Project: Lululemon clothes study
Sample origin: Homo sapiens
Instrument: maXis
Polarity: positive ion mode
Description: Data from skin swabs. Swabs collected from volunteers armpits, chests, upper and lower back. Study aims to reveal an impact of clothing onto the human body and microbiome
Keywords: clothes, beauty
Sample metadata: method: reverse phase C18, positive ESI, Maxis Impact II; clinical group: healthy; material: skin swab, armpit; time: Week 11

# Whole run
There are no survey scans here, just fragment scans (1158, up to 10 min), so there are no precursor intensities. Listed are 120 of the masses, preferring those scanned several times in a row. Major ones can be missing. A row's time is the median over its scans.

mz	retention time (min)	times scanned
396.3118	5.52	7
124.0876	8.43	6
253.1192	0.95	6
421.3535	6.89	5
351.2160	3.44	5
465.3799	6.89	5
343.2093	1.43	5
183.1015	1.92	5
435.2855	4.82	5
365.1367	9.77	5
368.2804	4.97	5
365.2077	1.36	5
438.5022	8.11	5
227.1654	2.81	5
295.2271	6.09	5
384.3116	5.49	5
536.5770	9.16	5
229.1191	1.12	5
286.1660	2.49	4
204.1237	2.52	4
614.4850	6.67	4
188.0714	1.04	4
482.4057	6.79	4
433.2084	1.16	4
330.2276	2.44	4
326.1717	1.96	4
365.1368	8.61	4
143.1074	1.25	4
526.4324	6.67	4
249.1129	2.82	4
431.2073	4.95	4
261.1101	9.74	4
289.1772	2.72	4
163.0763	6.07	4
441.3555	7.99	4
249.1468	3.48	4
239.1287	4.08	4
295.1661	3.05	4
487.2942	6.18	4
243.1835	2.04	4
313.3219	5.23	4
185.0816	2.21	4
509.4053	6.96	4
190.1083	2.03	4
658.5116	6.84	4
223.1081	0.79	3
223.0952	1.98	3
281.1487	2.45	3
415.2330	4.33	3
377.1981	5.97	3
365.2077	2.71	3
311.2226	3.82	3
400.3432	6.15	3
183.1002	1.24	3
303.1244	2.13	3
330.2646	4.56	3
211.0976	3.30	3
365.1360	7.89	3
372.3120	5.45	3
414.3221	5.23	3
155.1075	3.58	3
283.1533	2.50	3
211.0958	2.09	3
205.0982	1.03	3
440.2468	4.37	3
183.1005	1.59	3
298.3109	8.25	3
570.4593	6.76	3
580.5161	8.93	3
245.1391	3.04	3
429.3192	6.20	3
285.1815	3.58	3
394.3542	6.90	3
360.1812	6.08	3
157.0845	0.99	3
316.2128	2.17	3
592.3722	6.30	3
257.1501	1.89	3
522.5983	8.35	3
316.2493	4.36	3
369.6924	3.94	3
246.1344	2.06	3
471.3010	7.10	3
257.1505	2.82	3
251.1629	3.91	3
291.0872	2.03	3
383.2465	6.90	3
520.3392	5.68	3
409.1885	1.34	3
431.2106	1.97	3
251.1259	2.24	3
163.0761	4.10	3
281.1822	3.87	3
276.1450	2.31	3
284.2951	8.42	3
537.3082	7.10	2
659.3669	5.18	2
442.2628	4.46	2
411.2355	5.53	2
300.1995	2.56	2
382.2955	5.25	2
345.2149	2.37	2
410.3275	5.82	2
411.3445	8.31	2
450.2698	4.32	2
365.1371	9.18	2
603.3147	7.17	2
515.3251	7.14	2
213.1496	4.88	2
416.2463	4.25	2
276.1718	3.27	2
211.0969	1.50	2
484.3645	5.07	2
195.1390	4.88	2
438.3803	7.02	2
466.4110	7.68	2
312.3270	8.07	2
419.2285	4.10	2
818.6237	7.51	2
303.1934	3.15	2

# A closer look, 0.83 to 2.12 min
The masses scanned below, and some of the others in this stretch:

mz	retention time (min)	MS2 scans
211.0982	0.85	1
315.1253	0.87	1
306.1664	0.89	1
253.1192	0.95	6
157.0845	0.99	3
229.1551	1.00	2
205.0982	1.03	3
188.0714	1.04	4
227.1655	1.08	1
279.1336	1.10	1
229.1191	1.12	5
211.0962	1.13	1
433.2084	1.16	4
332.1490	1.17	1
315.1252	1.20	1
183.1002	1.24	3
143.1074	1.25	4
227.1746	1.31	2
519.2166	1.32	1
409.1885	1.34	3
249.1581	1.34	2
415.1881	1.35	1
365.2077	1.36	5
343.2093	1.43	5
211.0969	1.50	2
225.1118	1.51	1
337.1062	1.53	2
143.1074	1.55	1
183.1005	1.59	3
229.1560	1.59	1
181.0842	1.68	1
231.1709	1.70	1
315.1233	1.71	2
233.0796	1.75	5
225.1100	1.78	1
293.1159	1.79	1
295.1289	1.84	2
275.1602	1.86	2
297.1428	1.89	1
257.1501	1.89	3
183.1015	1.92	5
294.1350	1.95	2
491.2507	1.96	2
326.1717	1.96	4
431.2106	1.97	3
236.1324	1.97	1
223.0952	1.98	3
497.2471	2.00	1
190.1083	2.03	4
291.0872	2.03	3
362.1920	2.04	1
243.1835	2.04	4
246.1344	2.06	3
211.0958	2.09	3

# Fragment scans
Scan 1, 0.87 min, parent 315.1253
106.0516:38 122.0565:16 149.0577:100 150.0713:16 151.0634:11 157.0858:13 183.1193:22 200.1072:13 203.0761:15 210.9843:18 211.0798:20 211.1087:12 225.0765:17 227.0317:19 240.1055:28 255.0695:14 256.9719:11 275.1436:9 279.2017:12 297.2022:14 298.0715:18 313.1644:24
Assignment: Ion formula probably C18H19O5+. This scan alone may not settle the call. Some main peaks are unassigned, so the spectrum may be mixed.

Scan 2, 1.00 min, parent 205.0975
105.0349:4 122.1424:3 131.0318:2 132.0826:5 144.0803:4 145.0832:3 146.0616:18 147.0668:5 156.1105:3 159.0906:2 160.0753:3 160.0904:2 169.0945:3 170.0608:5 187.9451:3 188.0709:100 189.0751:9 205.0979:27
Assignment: [M+H]+ of C11H12N2O2. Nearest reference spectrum Tryptophan, NC(Cc1c[nH]c2ccccc12)C(=O)O; the fit is partial, so an isomer is as likely. Ambiguous: O=C(O)CNCc1c[nH]c2ccccc12 fits too. Belongs to Organoheterocyclic compounds / Indoles and derivatives.
Fragment ions: m/z 205.0979 precursor; m/z 188.0709 C11H10NO2+ (NH3 lost); m/z 170.0608 C11H8NO+ (H2O + NH3 lost); m/z 159.0906 C10H11N2+ (CH2O2 lost); m/z 146.0616 C9H8NO+ (C2H5NO lost); m/z 144.0803 C10H10N+ (CH3NO2 lost); m/z 132.0826 C9H10N+ (C2H3NO2 lost)

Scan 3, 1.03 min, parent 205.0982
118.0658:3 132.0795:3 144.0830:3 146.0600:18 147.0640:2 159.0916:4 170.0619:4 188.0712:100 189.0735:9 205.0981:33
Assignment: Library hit: Tryptophan; C11H12N2O2; [M+H]+; NC(Cc1c[nH]c2ccccc12)C(=O)O. Could also be O=C(O)CNCc1c[nH]c2ccccc12. Class: Indoles and derivatives.
Fragment ions: m/z 205.0981 precursor; m/z 188.0712 C11H10NO2+ (NH3 lost); m/z 170.0619 C11H8NO+ (H2O + NH3 lost); m/z 159.0916 C10H11N2+ (CH2O2 lost); m/z 146.0600 C9H8NO+ (C2H5NO lost); m/z 132.0795 C9H10N+ (C2H3NO2 lost); m/z 118.0658 C8H8N+ (C3H5NO2 lost)

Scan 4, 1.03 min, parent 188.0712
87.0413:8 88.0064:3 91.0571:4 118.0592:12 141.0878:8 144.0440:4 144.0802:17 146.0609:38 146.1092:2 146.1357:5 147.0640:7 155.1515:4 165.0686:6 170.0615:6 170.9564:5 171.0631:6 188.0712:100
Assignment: Elutes with scan 3, and the two masses fit one molecule, C11H12N2O2, as [M+H]+ there and [M+H-NH3]+ here. So this ion is probably C11H10NO2+.
Fragment ions: m/z 188.0712 precursor; m/z 170.0615 C11H8NO+ (H2O lost); m/z 146.0609 C9H8NO+ (C2H2O lost); m/z 144.0802 C10H10N+ (CO2 lost); m/z 144.0440 C9H6NO+ (C2H4O lost)

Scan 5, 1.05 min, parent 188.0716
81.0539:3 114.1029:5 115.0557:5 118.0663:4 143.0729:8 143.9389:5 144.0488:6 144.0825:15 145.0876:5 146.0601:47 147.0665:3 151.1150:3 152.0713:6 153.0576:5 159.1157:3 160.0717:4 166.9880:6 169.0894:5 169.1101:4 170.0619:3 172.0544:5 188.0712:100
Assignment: Appears at about the same time as scan 3, and together they fit one molecule, C11H12N2O2, as [M+H]+ there and [M+H-NH3]+ here. So this ion is probably C11H10NO2+.
Fragment ions: m/z 188.0712 precursor; m/z 170.0619 C11H8NO+ (H2O lost); m/z 146.0601 C9H8NO+ (C2H2O lost); m/z 144.0825 C10H10N+ (CO2 lost); m/z 118.0663 C8H8N+ (C3H2O2 lost); m/z 115.0557 C9H7+ (C2H3NO2 lost)

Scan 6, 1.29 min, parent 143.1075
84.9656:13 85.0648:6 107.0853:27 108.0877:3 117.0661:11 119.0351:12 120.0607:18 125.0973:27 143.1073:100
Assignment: C8H15O2+; most likely C8H14O2 as [M+H]+. No structure assigned.
Possible structures for C8H14O2 [M+H]+ (probability): gamma-Octanolactone, CCCCC1CCC(=O)O1, p=45%; 3-ethyl-6-methyl-2,5-dioxabicyclo[2.2.1]heptane, CCC1OC2CC1OC2C, p=3%; not listed, p=52%
Fragment ions: m/z 143.1073 precursor; m/z 125.0973 C8H13O+ (H2O lost); m/z 107.0853 C8H11+ (2 H2O lost); m/z 85.0648 C5H9O+ (C3H6O lost)

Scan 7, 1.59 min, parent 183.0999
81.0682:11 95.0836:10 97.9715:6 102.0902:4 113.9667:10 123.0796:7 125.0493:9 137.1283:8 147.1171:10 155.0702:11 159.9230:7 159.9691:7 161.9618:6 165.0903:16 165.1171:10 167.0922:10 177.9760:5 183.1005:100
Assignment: Ion formula probably C10H15O3+. This scan alone may not settle the call.

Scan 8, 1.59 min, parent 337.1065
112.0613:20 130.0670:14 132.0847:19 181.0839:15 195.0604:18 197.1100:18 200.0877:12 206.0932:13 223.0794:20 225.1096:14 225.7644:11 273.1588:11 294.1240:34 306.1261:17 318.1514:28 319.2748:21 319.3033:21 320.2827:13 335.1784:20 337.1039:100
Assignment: Ion formula probably C18H18NaO5+. This ion alone may not settle the call. Some main peaks are unassigned, so the spectrum may be mixed.

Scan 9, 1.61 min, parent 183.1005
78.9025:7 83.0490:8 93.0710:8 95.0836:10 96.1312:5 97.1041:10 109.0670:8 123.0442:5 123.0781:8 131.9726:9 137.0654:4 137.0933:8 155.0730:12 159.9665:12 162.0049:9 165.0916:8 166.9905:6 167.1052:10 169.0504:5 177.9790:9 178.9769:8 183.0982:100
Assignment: Ion formula probably C6H11N6O+. This scan alone may not settle the call.

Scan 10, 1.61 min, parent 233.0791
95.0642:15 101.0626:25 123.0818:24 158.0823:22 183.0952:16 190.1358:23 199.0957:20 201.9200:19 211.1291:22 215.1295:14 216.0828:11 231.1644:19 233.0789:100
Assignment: Ion formula probably C11H14NaO4+. This ion alone may not settle the call. Some main peaks are unassigned, so the spectrum may be mixed.

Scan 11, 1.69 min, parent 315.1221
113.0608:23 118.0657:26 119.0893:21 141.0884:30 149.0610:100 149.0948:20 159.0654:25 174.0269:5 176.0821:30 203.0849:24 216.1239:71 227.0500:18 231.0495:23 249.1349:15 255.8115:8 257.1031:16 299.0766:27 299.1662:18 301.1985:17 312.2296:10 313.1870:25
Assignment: Ion formula probably C18H19O5+. This scan alone may not settle the call. Some main peaks are unassigned, so the spectrum may be mixed.

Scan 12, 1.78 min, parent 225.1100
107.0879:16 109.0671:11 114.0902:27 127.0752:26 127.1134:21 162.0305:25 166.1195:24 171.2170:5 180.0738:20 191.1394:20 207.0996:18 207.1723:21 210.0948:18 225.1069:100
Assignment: Precursor loses H2O to 207.0996. By mass alone: 127.1134 C8H15O+. Formula: undetermined. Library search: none.

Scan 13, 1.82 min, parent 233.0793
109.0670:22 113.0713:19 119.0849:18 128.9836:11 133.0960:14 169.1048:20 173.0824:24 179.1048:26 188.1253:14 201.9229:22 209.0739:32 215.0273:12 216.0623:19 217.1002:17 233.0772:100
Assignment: Ion formula probably C11H14NaO4+. This ion alone may not settle the call. Some main peaks are unassigned, so the spectrum may be mixed.

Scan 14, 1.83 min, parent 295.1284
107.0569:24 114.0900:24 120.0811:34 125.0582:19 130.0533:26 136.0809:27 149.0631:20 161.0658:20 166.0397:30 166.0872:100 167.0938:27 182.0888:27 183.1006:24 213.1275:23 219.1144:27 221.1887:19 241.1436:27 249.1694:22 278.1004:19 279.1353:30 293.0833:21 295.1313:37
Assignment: [M+H]+ of C14H18N2O5; best candidate, uncertain: Glutamylphenylalanine, NC(CCC(=O)NC(Cc1ccccc1)C(=O)O)C(=O)O.
Possible structures for C14H18N2O5 [M+H]+ (probability): Glutamylphenylalanine, NC(CCC(=O)NC(Cc1ccccc1)C(=O)O)C(=O)O, p=56%; CC(=O)NC(CO)C(=O)NC(Cc1ccccc1)C(=O)O, p=6%; not listed, p=38%
Fragment ions: m/z 295.1313 precursor; m/z 278.1004 C14H16NO5+ (NH3 lost); m/z 219.1144 C12H15N2O2+ (C2H4O3 lost); m/z 183.1006 C10H15O3+; m/z 166.0872 C9H12NO2+; m/z 125.0582 C7H9O2+; m/z 120.0811 C8H10N+; m/z 114.0900 C6H12NO+

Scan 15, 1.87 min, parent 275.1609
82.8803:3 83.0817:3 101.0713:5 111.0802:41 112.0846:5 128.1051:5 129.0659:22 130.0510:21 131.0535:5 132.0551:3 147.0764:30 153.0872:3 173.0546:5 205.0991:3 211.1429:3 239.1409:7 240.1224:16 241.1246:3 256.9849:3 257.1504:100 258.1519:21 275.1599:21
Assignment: [M+H]+ of C12H22N2O5; best candidate, uncertain: N(2)-(3-hydroxy-3-methylhexanoyl)-glutamine, CCCC(C)(O)CC(=O)NC(CCC(N)=O)C(=O)O. Class: Carboxylic acids and derivatives.
Possible structures for C12H22N2O5 [M+H]+ (probability): N(2)-(3-hydroxy-3-methylhexanoyl)-glutamine, CCCC(C)(O)CC(=O)NC(CCC(N)=O)C(=O)O, p=59%; not listed, p=41%
Fragment ions: m/z 275.1599 precursor; m/z 257.1504 C12H21N2O4+ (H2O lost); m/z 240.1224 C12H18NO4+ (H2O + NH3 lost); m/z 239.1409 C12H19N2O3+ (2 H2O lost); m/z 173.0546 C6H9N2O4+; m/z 147.0764 C5H11N2O3+; m/z 130.0510 C5H8NO3+; m/z 129.0659 C5H9N2O2+; m/z 111.0802 C7H11O+; m/z 101.0713 C4H9N2O+

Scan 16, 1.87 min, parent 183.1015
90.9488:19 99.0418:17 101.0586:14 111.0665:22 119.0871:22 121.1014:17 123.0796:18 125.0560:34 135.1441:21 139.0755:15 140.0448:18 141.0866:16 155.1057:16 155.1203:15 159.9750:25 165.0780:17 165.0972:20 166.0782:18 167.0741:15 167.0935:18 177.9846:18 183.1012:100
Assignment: Ion formula probably C10H15O3+. Some main peaks are unassigned, so the spectrum may be mixed.

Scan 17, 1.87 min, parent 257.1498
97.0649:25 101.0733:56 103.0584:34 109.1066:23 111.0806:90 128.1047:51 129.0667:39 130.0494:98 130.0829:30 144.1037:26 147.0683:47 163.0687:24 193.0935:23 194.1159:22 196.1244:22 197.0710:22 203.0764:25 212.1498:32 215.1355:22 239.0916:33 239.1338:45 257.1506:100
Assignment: Elutes with scan 15, and together they fit one molecule, C12H22N2O5, as [M+H]+ there and [M+H-H2O]+ here. That would make the ion C12H21N2O4+.

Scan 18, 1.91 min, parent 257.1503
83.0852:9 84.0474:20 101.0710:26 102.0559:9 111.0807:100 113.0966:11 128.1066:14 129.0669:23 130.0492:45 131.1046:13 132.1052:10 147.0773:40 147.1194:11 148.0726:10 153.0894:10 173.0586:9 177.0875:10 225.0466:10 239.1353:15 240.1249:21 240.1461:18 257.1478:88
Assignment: Elutes with scan 15, and together they fit one molecule, C12H22N2O5, as [M+H]+ there and [M+H-H2O]+ here. So this ion is probably C12H21N2O4+.
Fragment ions: m/z 257.1478 precursor; m/z 240.1249 C12H18NO4+ (NH3 lost); m/z 177.0875 C6H13N2O4+ (C6H8 lost); m/z 153.0894 C9H13O2+; m/z 147.0773 C5H11N2O3+; m/z 130.0492 C5H8NO3+; m/z 129.0669 C5H9N2O2+; m/z 128.1066 C7H14NO+; m/z 113.0966 C7H13O+; m/z 111.0807 C7H11O+; m/z 102.0559 C4H8NO2+; m/z 101.0710 C4H9N2O+; m/z 83.0852 C6H11+

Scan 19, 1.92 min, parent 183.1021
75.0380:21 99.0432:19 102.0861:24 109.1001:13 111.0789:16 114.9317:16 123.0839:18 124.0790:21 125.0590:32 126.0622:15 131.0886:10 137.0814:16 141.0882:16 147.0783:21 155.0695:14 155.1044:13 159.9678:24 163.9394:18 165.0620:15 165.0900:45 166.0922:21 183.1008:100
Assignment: Ion formula probably C10H15O3+.

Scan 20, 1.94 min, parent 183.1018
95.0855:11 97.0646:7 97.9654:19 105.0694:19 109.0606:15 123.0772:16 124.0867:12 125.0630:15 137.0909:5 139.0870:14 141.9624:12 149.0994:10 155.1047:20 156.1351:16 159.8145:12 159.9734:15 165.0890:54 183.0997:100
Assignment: Ion formula probably C10H15O3+.

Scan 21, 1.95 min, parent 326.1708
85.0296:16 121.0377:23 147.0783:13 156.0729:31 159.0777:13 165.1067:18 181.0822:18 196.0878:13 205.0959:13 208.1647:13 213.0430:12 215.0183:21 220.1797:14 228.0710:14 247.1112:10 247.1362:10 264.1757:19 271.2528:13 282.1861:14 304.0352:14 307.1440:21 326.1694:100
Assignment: Ion formula probably C15H24N3O5+. This scan alone may not settle the call.

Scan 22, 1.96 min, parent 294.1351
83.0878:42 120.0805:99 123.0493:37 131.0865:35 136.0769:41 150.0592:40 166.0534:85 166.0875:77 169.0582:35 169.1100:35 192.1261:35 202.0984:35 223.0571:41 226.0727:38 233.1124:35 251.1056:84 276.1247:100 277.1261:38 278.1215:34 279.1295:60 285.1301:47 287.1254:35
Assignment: Ion formula probably C15H20NO5+. This scan alone may not settle the call. Some main peaks are unassigned, so the spectrum may be mixed.

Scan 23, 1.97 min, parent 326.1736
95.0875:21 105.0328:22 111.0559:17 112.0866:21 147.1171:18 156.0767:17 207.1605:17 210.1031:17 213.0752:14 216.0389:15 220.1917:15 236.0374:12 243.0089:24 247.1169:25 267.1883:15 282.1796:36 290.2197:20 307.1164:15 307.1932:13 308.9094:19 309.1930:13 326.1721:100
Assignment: C15H24N3O5+; most likely C15H23N3O5 as [M+H]+. No structure assigned. Class: Carboxylic acids and derivatives. This scan alone may not settle the call.
Possible structures for C15H23N3O5 [M+H]+ (probability): O=C(O)CCCCCCCC(=O)NC(Cc1cnc[nH]1)C(=O)O (in silico), p=14%; not listed, p=86%
Fragment ions: m/z 326.1721 precursor; m/z 282.1796 C14H24N3O3+ (CO2 lost); m/z 213.0752 C10H13O5+; m/z 210.1031 C13H12N3+; m/z 156.0767 C6H10N3O2+; m/z 147.1171 C11H15+; m/z 112.0866 C5H10N3+; m/z 111.0559 C5H7N2O+; m/z 105.0328 C7H5O+

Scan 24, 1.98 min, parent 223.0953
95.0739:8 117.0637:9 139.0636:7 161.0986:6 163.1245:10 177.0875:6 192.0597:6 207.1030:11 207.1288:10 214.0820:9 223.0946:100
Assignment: Ion formula probably C10H16NaO4+. This scan alone may not settle the call.

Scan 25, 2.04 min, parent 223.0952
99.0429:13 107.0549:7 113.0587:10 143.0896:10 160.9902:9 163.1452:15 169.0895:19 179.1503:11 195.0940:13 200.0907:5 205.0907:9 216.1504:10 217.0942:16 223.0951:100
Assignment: Ion formula probably C10H16NaO4+. This scan alone may not settle the call.

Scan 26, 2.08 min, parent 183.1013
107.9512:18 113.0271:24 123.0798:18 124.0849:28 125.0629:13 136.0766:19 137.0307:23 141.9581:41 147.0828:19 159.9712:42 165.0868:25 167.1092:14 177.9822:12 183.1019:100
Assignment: Composition C10H15O3+; not identified further. This scan alone may not settle the call. Some main peaks are unassigned, so the spectrum may be mixed.

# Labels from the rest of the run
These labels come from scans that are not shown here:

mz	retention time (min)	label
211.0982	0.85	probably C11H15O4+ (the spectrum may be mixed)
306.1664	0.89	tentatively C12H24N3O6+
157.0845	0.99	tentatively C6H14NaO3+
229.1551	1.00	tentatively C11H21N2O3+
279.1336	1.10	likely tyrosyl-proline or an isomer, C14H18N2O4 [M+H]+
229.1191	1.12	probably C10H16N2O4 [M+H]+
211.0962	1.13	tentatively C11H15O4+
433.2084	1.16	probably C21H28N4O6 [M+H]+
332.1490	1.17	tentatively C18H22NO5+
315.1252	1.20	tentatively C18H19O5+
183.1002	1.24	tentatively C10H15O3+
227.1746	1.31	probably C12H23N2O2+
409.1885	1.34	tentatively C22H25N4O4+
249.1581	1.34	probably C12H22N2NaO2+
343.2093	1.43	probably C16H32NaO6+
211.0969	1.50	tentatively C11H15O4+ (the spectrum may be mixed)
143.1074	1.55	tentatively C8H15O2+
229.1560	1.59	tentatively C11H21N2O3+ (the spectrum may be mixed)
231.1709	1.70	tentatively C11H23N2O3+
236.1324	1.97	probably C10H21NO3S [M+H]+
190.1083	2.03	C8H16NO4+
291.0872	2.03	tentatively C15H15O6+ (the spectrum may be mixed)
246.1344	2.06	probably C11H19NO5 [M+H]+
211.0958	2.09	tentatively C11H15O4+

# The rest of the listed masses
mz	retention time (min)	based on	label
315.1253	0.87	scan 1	tentatively C18H19O5+ (the spectrum may be mixed)
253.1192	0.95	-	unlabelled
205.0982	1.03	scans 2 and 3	putatively Tryptophan or an isomer, C11H12N2O2 [M+H]+
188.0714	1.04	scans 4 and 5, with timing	probably [M+H-NH3]+ of the molecule that gives 205.0982 (putatively Tryptophan or an isomer)
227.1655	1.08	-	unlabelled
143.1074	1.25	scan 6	probably C8H14O2 [M+H]+
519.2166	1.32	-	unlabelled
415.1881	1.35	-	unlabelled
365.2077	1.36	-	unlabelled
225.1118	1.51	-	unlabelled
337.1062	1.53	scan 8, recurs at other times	tentatively C18H18NaO5+ (the spectrum may be mixed) (perhaps background, or a peak's tail)
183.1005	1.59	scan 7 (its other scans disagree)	tentatively C10H15O3+
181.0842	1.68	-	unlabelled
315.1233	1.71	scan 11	tentatively C18H19O5+ (the spectrum may be mixed)
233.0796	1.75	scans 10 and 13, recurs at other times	tentatively C11H14NaO4+ (the spectrum may be mixed) (perhaps background, or a peak's tail)
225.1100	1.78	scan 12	unlabelled
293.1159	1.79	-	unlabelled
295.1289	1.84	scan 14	tentatively Glutamylphenylalanine, C14H18N2O5 [M+H]+
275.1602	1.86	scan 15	tentatively N(2)-(3-hydroxy-3-methylhexanoyl)-glutamine, C12H22N2O5 [M+H]+
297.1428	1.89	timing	probably [M+Na]+ of the molecule that gives 275.1602 (tentatively N(2)-(3-hydroxy-3-methylhexanoyl)-glutamine)
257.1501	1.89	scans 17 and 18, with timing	probably [M+H-H2O]+ of the molecule that gives 275.1602 (tentatively N(2)-(3-hydroxy-3-methylhexanoyl)-glutamine)
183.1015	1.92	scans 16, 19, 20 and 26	tentatively C10H15O3+ (the spectrum may be mixed)
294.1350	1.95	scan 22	tentatively C15H20NO5+ (the spectrum may be mixed)
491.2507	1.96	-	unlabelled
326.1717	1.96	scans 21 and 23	probably C15H23N3O5 [M+H]+
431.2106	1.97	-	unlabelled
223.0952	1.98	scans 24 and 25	tentatively C10H16NaO4+
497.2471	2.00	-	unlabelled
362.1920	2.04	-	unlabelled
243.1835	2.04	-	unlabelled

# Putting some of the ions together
- At 1.03 min, 2 masses probably come from one molecule, putatively Tryptophan or an isomer (C11H12N2O2): 205.0982 [M+H]+ and 188.0714 [M+H-NH3]+.
- At 1.86 min, 3 masses probably come from one molecule, tentatively N(2)-(3-hydroxy-3-methylhexanoyl)-glutamine (C12H22N2O5): 275.1602 [M+H]+, 297.1428 [M+Na]+ and 257.1501 [M+H-H2O]+.